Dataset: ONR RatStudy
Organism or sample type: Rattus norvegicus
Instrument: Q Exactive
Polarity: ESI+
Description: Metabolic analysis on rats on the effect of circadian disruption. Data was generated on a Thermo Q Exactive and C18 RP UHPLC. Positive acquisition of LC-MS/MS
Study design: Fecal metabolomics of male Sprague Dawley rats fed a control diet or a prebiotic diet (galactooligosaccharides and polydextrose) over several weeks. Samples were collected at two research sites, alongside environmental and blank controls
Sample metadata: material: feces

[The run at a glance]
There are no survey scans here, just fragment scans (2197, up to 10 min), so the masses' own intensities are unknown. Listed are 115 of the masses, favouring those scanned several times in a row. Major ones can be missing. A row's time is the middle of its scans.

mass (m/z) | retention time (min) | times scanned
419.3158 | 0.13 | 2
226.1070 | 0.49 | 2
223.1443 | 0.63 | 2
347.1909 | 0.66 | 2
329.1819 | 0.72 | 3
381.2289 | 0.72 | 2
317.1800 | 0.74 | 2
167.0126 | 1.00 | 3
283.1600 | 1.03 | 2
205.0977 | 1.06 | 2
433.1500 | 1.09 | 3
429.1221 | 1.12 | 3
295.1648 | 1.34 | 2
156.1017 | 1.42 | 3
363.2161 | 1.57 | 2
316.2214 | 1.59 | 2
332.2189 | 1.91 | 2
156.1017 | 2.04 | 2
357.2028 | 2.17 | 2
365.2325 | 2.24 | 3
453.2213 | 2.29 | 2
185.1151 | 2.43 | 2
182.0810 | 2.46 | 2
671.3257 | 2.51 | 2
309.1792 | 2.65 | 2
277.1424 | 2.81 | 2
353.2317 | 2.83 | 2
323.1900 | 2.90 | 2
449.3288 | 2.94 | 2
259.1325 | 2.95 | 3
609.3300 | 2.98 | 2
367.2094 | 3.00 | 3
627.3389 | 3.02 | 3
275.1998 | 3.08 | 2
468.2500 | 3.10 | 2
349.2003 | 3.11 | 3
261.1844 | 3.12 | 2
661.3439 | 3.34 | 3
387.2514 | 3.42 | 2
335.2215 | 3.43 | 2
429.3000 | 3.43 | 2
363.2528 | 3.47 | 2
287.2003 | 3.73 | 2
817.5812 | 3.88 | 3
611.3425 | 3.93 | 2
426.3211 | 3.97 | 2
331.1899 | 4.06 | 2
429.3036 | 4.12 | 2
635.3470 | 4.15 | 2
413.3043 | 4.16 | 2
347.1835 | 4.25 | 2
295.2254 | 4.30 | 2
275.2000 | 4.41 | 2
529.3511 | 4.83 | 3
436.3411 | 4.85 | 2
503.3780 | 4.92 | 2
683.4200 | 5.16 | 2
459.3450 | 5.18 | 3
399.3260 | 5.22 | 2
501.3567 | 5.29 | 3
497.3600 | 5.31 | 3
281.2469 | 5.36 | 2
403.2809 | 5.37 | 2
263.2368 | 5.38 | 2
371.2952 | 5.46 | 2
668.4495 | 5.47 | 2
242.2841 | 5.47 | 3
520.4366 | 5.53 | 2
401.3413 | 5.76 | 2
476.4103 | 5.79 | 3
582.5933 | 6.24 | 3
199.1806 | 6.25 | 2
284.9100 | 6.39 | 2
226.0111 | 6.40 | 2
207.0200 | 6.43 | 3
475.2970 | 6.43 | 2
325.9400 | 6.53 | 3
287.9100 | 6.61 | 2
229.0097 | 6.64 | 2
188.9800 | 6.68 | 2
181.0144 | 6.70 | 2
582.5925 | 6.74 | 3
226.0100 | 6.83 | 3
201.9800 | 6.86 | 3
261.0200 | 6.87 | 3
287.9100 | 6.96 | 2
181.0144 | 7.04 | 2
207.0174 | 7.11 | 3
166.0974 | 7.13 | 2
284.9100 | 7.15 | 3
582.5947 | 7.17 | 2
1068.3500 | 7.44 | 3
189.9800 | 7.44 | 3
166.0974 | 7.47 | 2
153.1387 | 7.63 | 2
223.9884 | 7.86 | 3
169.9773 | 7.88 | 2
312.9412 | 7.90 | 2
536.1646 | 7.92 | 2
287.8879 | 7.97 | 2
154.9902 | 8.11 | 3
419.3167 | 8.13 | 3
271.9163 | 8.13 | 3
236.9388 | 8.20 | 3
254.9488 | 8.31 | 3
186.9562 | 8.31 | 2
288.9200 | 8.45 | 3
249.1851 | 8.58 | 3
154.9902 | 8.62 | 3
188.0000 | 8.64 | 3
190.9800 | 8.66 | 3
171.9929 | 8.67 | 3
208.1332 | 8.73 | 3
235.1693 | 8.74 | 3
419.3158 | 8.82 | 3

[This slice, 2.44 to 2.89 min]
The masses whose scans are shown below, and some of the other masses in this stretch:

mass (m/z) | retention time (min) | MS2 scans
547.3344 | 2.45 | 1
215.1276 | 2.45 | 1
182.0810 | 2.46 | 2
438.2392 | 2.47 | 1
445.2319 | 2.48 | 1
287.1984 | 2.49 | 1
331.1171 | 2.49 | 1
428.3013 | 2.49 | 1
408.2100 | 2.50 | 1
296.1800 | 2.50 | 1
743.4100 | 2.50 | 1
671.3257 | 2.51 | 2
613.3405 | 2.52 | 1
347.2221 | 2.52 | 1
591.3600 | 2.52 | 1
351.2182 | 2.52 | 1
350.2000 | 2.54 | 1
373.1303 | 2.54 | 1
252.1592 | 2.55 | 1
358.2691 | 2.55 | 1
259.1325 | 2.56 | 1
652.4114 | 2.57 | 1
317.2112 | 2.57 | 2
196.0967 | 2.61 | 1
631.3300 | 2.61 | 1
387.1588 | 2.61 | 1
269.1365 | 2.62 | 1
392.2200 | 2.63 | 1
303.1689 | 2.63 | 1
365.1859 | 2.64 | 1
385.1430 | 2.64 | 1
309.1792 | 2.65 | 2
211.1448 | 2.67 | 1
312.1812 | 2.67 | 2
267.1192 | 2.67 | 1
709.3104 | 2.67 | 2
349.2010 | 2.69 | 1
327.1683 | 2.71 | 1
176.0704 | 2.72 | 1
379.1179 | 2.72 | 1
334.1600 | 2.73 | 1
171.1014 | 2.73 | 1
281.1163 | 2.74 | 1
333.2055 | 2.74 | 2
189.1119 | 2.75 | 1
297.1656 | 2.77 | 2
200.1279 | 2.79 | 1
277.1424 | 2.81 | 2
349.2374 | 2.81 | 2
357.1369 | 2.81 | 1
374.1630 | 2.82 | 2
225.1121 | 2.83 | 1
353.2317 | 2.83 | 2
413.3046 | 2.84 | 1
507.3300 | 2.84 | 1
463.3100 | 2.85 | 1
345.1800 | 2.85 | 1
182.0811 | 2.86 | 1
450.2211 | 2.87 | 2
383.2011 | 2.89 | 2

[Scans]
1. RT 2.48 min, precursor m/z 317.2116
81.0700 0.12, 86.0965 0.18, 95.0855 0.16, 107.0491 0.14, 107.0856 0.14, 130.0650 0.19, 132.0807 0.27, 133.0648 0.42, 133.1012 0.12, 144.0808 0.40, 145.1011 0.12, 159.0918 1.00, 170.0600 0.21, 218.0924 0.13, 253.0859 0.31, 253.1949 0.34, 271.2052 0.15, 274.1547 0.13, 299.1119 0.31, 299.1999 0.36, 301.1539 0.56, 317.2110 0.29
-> Neutral losses: H2O to 299.1999, CH2O2 to 271.2052, CH2O2 + H2O to 253.1949. Fragments with one fitting formula: 145.1011 C11H13+, 107.0856 C8H11+, 95.0855 C7H11+, 86.0965 C5H12N+, 81.0700 C6H9+. Possible markers: 86.0965 (leucine or isoleucine immonium). Formula: undetermined. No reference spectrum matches.

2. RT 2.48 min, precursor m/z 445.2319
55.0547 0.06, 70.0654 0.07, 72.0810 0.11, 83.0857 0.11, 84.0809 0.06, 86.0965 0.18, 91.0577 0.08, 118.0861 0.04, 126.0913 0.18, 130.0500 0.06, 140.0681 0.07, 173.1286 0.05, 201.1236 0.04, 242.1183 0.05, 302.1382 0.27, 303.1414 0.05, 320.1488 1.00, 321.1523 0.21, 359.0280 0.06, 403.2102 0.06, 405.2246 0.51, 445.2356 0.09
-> Fragments with one fitting formula: 130.0500 C5H8NO3+, 86.0965 C5H12N+, 84.0809 C5H10N+, 83.0857 C6H11+, 72.0810 C4H10N+, 70.0654 C4H8N+, 55.0547 C4H7+. Possible markers: 86.0965 (leucine or isoleucine immonium). Formula: undetermined. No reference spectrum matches.

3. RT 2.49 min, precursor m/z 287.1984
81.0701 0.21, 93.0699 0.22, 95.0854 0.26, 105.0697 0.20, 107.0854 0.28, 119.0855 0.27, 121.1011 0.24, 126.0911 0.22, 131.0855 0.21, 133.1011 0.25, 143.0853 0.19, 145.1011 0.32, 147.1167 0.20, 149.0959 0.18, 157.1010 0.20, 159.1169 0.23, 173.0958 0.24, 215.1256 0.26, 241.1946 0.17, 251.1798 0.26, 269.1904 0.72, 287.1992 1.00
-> Fragments with one fitting formula: 157.1010 C12H13+, 147.1167 C11H15+, 143.0853 C11H11+, 119.0855 C9H11+, 107.0854 C8H11+, 105.0697 C8H9+, 95.0854 C7H11+, 93.0699 C7H9+, 81.0701 C6H9+. Formula: undetermined. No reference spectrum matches.

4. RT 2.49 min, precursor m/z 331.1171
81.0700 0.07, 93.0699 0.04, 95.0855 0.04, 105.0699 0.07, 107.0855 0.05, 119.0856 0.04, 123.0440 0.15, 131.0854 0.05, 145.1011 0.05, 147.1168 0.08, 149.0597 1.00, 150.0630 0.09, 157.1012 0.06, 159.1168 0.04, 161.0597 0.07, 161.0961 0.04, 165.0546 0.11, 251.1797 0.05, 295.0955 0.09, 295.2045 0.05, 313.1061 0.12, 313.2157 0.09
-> Likely formula C18H18O6 ([M+H]+, ion C18H19O6+). (p = 0.91). Class: Furanoid lignans.
Peak assignments: 313.1061 C18H17O5+; 295.0955 C18H15O4+; 165.0546 C9H9O3+; 161.0597 C10H9O2+; 159.1168 C12H15+; 157.1012 C12H13+; 149.0597 C9H9O2+; 147.1168 C11H15+; 145.1011 C11H13+; 131.0854 C10H11+; 123.0440 C7H7O2+; 119.0856 C9H11+; 107.0855 C8H11+; 105.0699 C8H9+; 95.0855 C7H11+; 93.0699 C7H9+; 81.0700 C6H9+

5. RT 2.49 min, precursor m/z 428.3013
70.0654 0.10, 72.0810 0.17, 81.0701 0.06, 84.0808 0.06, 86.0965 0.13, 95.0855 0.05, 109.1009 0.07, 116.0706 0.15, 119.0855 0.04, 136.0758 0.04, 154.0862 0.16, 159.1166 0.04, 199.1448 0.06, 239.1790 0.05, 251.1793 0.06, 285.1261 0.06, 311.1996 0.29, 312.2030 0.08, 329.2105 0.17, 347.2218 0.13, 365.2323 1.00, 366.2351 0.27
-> Tentative composition C23H42NO6+. (p = 0.64).
Peak assignments: 365.2323 C21H33O5+; 347.2218 C21H31O4+; 329.2105 C21H29O3+; 311.1996 C21H27O2+; 159.1166 C12H15+; 154.0862 C8H12NO2+; 119.0855 C9H11+; 109.1009 C8H13+; 95.0855 C7H11+; 81.0701 C6H9+

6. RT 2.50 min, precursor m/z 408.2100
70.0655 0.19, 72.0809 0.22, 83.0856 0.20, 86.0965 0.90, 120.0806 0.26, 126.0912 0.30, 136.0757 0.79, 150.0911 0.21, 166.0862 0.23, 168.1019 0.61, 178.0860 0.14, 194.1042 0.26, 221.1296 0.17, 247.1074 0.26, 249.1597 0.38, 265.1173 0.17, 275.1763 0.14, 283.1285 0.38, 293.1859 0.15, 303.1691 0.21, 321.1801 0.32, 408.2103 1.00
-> Tentative composition C20H30N3O6+. A better scan would help confirm this. (p = 0.57).
Peak assignments: 408.2103 C20H30N3O6+ (precursor); 321.1801 C17H25N2O4+; 303.1691 C17H23N2O3+; 293.1859 C16H25N2O3+; 283.1285 C13H19N2O5+; 275.1763 C16H23N2O2+; 265.1173 C13H17N2O4+; 249.1597 C14H21N2O2+; 247.1074 C13H15N2O3+; 221.1296 C12H17N2O2+; 194.1042 C10H14N2O2+•; 178.0860 C10H12NO2+; 168.1019 C9H14NO2+; 166.0862 C9H12NO2+; 150.0911 C9H12NO+; 136.0757 C8H10NO+; 126.0912 C7H12NO+; 120.0806 C8H10N+; 86.0965 C5H12N+; 83.0856 C6H11+; 72.0809 C4H10N+; 70.0655 C4H8N+
Chance of each structure for C20H29N3O6 [M+H]+: Leu-Glu-Phe, CC(C)CC(N)C(=O)NC(CCC(=O)O)C(=O)NC(Cc1ccccc1)C(=O)O, p=0.11; Glu-Ile-Phe, CCC(C)C(NC(=O)C(N)CCC(=O)O)C(=O)NC(Cc1ccccc1)C(=O)O, p=0.08; other, p=0.81

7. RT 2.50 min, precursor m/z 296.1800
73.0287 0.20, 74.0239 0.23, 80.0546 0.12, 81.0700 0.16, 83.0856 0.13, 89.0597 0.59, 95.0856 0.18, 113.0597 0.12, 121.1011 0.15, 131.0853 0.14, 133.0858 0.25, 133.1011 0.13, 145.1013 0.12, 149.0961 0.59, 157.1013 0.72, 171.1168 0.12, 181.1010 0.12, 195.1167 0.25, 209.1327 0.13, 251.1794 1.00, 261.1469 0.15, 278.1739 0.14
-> Fragments with one fitting formula: 145.1013 C11H13+, 131.0853 C10H11+, 95.0856 C7H11+, 89.0597 C4H9O2+, 83.0856 C6H11+, 81.0700 C6H9+, 74.0239 C2H4NO2+, 73.0287 C3H5O2+. Possible markers: 89.0597 (polyethylene glycol unit). Formula: undetermined. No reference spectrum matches.

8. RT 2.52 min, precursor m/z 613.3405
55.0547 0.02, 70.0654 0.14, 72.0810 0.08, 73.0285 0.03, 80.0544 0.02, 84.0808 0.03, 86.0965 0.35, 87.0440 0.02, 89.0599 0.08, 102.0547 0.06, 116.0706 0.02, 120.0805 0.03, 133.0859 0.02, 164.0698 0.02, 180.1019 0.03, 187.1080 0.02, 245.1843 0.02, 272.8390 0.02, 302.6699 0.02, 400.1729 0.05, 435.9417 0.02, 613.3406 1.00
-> Fragments with one fitting formula: 120.0805 C8H10N+, 116.0706 C5H10NO2+, 102.0547 C4H8NO2+, 89.0599 C4H9O2+, 87.0440 C4H7O2+, 86.0965 C5H12N+, 84.0808 C5H10N+, 73.0285 C3H5O2+, 72.0810 C4H10N+, 70.0654 C4H8N+, 55.0547 C4H7+. Possible markers: 89.0599 (polyethylene glycol unit), 86.0965 (leucine or isoleucine immonium), 70.0654 (proline immonium). Formula: undetermined. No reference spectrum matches.

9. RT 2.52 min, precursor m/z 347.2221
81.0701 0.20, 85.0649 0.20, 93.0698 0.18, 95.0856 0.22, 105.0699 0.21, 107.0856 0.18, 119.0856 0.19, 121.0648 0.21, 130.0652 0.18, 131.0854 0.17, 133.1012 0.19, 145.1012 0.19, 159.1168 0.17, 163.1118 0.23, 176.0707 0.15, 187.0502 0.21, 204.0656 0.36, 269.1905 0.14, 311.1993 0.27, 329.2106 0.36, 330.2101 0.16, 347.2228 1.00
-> Neutral losses: H2O to 329.2106. Fragments with one fitting formula: 159.1168 C12H15+, 145.1012 C11H13+, 131.0854 C10H11+, 130.0652 C9H8N+, 119.0856 C9H11+, 107.0856 C8H11+, 105.0699 C8H9+, 95.0856 C7H11+, 93.0698 C7H9+, 85.0649 C5H9O+, 81.0701 C6H9+. Possible markers: 130.0652 (indole methylene). Formula: undetermined. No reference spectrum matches.

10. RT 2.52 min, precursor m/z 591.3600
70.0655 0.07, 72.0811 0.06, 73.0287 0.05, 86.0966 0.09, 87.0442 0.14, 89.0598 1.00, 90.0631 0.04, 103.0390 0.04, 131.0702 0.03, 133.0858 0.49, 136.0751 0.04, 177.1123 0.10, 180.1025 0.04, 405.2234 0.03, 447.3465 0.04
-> C26H54O14, [M+H]+: HO-PEG13-OH or an isomer (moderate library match). C(COCCOCCO)OCCOCCOCCOCCOCCOCCOCCOCCOCCOCCO.
Peak assignments: 177.1123 C8H17O4+; 131.0702 C6H11O3+; 89.0598 C4H9O2+; 87.0442 C4H7O2+

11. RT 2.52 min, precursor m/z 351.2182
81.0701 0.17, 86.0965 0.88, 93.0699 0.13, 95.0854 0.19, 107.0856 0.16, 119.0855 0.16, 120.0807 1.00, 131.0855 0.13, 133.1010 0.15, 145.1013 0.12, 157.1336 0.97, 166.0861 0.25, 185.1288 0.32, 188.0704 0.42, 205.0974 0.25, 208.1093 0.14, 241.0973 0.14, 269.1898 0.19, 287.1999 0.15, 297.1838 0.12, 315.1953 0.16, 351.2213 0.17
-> Fragments with one fitting formula: 145.1013 C11H13+, 131.0855 C10H11+, 120.0807 C8H10N+, 119.0855 C9H11+, 107.0856 C8H11+, 95.0854 C7H11+, 93.0699 C7H9+, 86.0965 C5H12N+, 81.0701 C6H9+. Possible markers: 120.0807 (phenylalanine immonium), 86.0965 (leucine or isoleucine immonium). Formula: undetermined. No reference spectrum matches.

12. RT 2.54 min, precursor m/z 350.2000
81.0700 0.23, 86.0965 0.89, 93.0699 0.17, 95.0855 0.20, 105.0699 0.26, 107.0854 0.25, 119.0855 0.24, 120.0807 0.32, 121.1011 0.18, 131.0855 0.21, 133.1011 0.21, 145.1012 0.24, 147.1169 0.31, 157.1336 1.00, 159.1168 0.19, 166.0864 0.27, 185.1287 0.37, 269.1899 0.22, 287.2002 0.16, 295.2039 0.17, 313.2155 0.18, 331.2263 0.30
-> Fragments with one fitting formula: 159.1168 C12H15+, 147.1169 C11H15+, 145.1012 C11H13+, 131.0855 C10H11+, 120.0807 C8H10N+, 119.0855 C9H11+, 107.0854 C8H11+, 105.0699 C8H9+, 95.0855 C7H11+, 93.0699 C7H9+, 86.0965 C5H12N+, 81.0700 C6H9+. Possible markers: 120.0807 (phenylalanine immonium), 86.0965 (leucine or isoleucine immonium). Formula: undetermined. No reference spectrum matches.

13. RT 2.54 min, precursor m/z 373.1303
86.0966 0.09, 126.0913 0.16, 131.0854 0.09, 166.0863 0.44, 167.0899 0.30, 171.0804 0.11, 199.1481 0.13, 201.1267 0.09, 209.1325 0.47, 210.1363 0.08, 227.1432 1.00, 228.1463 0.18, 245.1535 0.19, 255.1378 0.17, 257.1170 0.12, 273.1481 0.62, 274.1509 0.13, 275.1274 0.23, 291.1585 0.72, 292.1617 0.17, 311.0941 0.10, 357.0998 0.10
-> Tentative composition C20H21O7+. A better scan would help confirm this. (p = 0.72).
Peak assignments: 275.1274 C16H19O4+; 273.1481 C17H21O3+; 257.1170 C16H17O3+; 255.1378 C17H19O2+; 227.1432 C16H19O+; 209.1325 C16H17+; 201.1267 C14H17O+; 171.0804 C12H11O+; 131.0854 C10H11+

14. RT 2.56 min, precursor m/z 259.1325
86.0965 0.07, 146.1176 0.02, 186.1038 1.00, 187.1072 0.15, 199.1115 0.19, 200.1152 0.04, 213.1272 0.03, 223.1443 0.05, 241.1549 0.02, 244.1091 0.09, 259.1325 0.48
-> Likely formula C16H18O3 ([M+H]+, ion C16H19O3+). (p = 0.81).
Peak assignments: 259.1325 C16H19O3+ (precursor); 199.1115 C14H15O+; 186.1038 C13H14O+•

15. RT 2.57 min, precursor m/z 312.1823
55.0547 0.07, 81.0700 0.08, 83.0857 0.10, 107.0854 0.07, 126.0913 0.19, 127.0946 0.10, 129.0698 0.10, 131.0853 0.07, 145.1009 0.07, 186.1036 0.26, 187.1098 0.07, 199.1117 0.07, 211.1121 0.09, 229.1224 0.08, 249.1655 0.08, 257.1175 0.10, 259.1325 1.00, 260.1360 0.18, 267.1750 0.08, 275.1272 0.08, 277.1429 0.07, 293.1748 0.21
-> Tentative composition C16H26NO5+. A better scan would help confirm this. (p = 0.55).
Peak assignments: 277.1429 C16H21O4+; 259.1325 C16H19O3+; 229.1224 C15H17O2+; 211.1121 C15H15O+; 199.1117 C14H15O+; 186.1036 C13H14O+•; 145.1009 C11H13+; 131.0853 C10H11+; 129.0698 C10H9+; 107.0854 C8H11+; 83.0857 C6H11+; 81.0700 C6H9+; 55.0547 C4H7+

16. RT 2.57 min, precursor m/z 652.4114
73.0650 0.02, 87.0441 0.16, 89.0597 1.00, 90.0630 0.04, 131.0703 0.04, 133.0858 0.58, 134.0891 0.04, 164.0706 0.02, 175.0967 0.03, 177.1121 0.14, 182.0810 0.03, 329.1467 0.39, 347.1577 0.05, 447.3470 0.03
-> Ion formula C28H62NO15+; adduct and structure open. (p = 0.97). Class: Organooxygen compounds.
Peak assignments: 329.1467 C15H23NO7+•; 177.1121 C8H17O4+; 131.0703 C6H11O3+; 89.0597 C4H9O2+; 87.0441 C4H7O2+

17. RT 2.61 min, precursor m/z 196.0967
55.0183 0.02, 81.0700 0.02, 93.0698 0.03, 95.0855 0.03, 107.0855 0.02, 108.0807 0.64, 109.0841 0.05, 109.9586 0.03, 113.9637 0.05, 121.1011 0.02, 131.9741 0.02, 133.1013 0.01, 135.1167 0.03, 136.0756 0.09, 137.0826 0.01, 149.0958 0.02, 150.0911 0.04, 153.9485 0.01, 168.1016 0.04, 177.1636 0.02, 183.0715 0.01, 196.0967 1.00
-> Ion formula C10H14NO3+; adduct and structure open. (p = 1.00).
Peak assignments: 196.0967 C10H14NO3+ (precursor); 168.1016 C9H14NO2+; 150.0911 C9H12NO+; 136.0756 C8H10NO+; 108.0807 C7H10N+; 95.0855 C7H11+; 93.0698 C7H9+

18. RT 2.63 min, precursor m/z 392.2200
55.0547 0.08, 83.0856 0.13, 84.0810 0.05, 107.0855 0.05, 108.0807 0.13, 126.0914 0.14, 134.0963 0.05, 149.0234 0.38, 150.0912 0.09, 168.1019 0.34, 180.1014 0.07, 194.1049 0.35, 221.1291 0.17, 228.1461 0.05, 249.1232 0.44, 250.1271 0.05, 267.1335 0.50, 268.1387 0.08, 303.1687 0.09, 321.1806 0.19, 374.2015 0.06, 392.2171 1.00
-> Tentative composition C20H30N3O5+. (p = 0.54).
Peak assignments: 392.2171 C20H30N3O5+ (precursor); 321.1806 C17H25N2O4+; 303.1687 C17H23N2O3+; 267.1335 C13H19N2O4+; 249.1232 C13H17N2O3+; 221.1291 C12H17N2O2+; 194.1049 C10H14N2O2+•; 180.1014 C10H14NO2+; 168.1019 C9H14NO2+; 150.0912 C9H12NO+; 149.0234 C8H5O3+; 134.0963 C9H12N+; 126.0914 C7H12NO+; 108.0807 C7H10N+; 107.0855 C8H11+; 84.0810 C5H10N+; 83.0856 C6H11+; 55.0547 C4H7+

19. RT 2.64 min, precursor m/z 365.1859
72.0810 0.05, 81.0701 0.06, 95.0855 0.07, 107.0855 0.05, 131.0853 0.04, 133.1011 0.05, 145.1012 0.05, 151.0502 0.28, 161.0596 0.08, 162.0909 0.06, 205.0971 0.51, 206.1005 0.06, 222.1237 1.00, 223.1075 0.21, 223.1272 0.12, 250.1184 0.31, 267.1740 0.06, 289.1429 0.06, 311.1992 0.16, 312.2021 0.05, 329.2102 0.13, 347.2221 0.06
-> Neutral losses: HCl to 329.2102. Fragments with one fitting formula: 145.1012 C11H13+, 107.0855 C8H11+, 95.0855 C7H11+, 81.0701 C6H9+. Formula: undetermined. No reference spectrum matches.

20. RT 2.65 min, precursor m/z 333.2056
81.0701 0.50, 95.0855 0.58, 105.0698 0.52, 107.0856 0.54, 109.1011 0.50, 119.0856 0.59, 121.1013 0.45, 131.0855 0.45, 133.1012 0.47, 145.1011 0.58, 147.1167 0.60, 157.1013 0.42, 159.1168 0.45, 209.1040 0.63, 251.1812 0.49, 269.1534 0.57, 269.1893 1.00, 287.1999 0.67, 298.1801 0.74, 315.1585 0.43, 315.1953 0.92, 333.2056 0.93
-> Likely formula C20H28O4 ([M+H]+, ion C20H29O4+). (p = 0.88).
Peak assignments: 333.2056 C20H29O4+ (precursor); 315.1953 C20H27O3+; 287.1999 C19H27O2+; 269.1893 C19H25O+; 269.1534 C18H21O2+; 159.1168 C12H15+; 157.1013 C12H13+; 147.1167 C11H15+; 145.1011 C11H13+; 131.0855 C10H11+; 119.0856 C9H11+; 109.1011 C8H13+; 107.0856 C8H11+; 105.0698 C8H9+; 95.0855 C7H11+; 81.0701 C6H9+

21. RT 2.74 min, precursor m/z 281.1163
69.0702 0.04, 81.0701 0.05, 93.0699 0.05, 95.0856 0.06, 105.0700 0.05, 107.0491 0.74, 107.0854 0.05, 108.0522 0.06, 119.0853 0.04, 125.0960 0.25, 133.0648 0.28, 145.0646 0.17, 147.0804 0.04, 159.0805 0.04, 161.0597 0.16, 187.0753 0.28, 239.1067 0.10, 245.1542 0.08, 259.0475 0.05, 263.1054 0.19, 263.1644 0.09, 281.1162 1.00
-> Ion formula C18H17O3+; adduct and structure open. A better scan would help confirm this. (p = 0.92).
Peak assignments: 281.1162 C18H17O3+ (precursor); 263.1054 C18H15O2+; 239.1067 C16H15O2+; 187.0753 C12H11O2+; 161.0597 C10H9O2+; 159.0805 C11H11O+; 147.0804 C10H11O+; 145.0646 C10H9O+; 133.0648 C9H9O+; 119.0853 C9H11+; 107.0854 C8H11+; 107.0491 C7H7O+; 105.0700 C8H9+; 95.0856 C7H11+; 93.0699 C7H9+; 81.0701 C6H9+; 69.0702 C5H9+

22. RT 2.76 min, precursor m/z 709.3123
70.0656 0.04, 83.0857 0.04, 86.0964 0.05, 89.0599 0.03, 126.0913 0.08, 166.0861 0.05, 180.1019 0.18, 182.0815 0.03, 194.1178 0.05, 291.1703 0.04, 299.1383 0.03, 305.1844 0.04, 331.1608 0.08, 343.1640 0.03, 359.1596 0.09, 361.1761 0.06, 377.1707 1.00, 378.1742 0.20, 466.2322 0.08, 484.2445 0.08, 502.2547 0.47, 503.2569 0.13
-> Ranked ion formulas (unconfirmed): C29H49N4O16+ 0.38. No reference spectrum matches.

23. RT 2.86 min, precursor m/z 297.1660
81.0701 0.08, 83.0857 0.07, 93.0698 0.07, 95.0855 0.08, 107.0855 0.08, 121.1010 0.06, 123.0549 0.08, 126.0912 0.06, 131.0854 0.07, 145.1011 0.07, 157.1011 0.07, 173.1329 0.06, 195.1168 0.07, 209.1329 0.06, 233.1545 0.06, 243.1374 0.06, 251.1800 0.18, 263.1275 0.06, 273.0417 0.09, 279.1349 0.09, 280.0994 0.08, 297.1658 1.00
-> Tentative composition C14H26NaO5+. This ion alone may not settle the call. (p = 0.57).
Peak assignments: 297.1658 C14H26NaO5+ (precursor); 173.1329 C13H17+; 157.1011 C12H13+; 145.1011 C11H13+; 131.0854 C10H11+; 107.0855 C8H11+; 95.0855 C7H11+; 93.0698 C7H9+; 83.0857 C6H11+; 81.0701 C6H9+

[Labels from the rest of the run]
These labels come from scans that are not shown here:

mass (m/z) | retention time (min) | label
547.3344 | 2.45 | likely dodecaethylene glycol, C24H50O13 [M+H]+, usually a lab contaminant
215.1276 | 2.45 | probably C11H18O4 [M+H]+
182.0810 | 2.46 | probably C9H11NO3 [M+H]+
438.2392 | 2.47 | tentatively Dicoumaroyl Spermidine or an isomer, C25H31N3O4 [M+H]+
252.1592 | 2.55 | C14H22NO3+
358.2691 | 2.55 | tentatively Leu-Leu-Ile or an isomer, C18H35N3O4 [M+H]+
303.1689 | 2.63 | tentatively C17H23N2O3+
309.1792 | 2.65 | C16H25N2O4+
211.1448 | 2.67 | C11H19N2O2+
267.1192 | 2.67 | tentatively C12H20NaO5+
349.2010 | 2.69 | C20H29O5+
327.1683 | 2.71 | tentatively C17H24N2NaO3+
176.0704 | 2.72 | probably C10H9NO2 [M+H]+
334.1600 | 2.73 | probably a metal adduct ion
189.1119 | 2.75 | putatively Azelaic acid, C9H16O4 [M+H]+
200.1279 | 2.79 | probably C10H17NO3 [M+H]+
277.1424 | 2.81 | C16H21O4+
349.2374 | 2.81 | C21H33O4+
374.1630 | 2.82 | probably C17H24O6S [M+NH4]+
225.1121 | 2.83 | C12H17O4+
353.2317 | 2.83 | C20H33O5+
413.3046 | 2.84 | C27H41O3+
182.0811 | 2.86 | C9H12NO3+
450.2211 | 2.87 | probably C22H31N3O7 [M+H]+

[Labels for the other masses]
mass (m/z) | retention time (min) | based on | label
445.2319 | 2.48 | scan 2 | unassigned
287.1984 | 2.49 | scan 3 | unassigned
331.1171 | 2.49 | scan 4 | probably C18H18O6 [M+H]+
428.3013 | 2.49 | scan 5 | tentatively C23H42NO6+
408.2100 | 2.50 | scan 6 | tentatively C20H30N3O6+
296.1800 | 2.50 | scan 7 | unassigned
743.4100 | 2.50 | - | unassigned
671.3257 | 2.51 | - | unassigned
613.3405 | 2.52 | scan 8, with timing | probably [M+Na]+ of the molecule that gives 591.3600 (tentatively HO-PEG13-OH or an isomer), usually a lab contaminant
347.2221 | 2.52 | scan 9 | unassigned
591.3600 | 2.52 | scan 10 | tentatively HO-PEG13-OH or an isomer, C26H54O14 [M+H]+, usually a lab contaminant
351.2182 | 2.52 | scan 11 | unassigned
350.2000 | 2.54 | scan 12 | unassigned
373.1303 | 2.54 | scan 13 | tentatively C20H21O7+
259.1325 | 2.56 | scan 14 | probably C16H18O3 [M+H]+
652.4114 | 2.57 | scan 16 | C28H62NO15+, in a PEG-type series, so probably a contaminant
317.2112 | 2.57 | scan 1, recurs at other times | unassigned (perhaps background, or a peak's tail)
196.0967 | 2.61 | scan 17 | C10H14NO3+
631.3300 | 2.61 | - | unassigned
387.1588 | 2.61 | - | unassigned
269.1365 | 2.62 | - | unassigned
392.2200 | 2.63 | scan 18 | tentatively C20H30N3O5+
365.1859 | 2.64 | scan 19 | unassigned
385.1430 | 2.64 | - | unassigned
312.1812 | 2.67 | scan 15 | tentatively C16H26NO5+
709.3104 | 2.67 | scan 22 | unassigned
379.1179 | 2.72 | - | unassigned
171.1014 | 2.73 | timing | probably [M+H-H2O]+ of the molecule that gives 189.1119 (putatively Azelaic acid)
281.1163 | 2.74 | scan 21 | probably C18H17O3+
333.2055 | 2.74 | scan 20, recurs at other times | probably C20H28O4 [M+H]+ (perhaps background, or a peak's tail)
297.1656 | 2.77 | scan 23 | tentatively C14H26NaO5+
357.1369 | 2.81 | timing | probably [M+H]+ of the molecule that gives 374.1630 (C17H24O6S)
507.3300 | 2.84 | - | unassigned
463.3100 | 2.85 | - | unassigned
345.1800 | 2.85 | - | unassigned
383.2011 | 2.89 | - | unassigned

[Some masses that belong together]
- At 2.52 min, 2 masses probably come from one molecule, tentatively HO-PEG13-OH or an isomer (C26H54O14), usually a lab contaminant: 591.3600 [M+H]+ and 613.3405 [M+Na]+.
- At 2.75 min, 2 masses probably come from one molecule, putatively Azelaic acid (C9H16O4): 189.1119 [M+H]+ and 171.1014 [M+H-H2O]+.
- At 2.82 min, 2 masses probably come from one molecule, C17H24O6S: 374.1630 [M+NH4]+ and 357.1369 [M+H]+.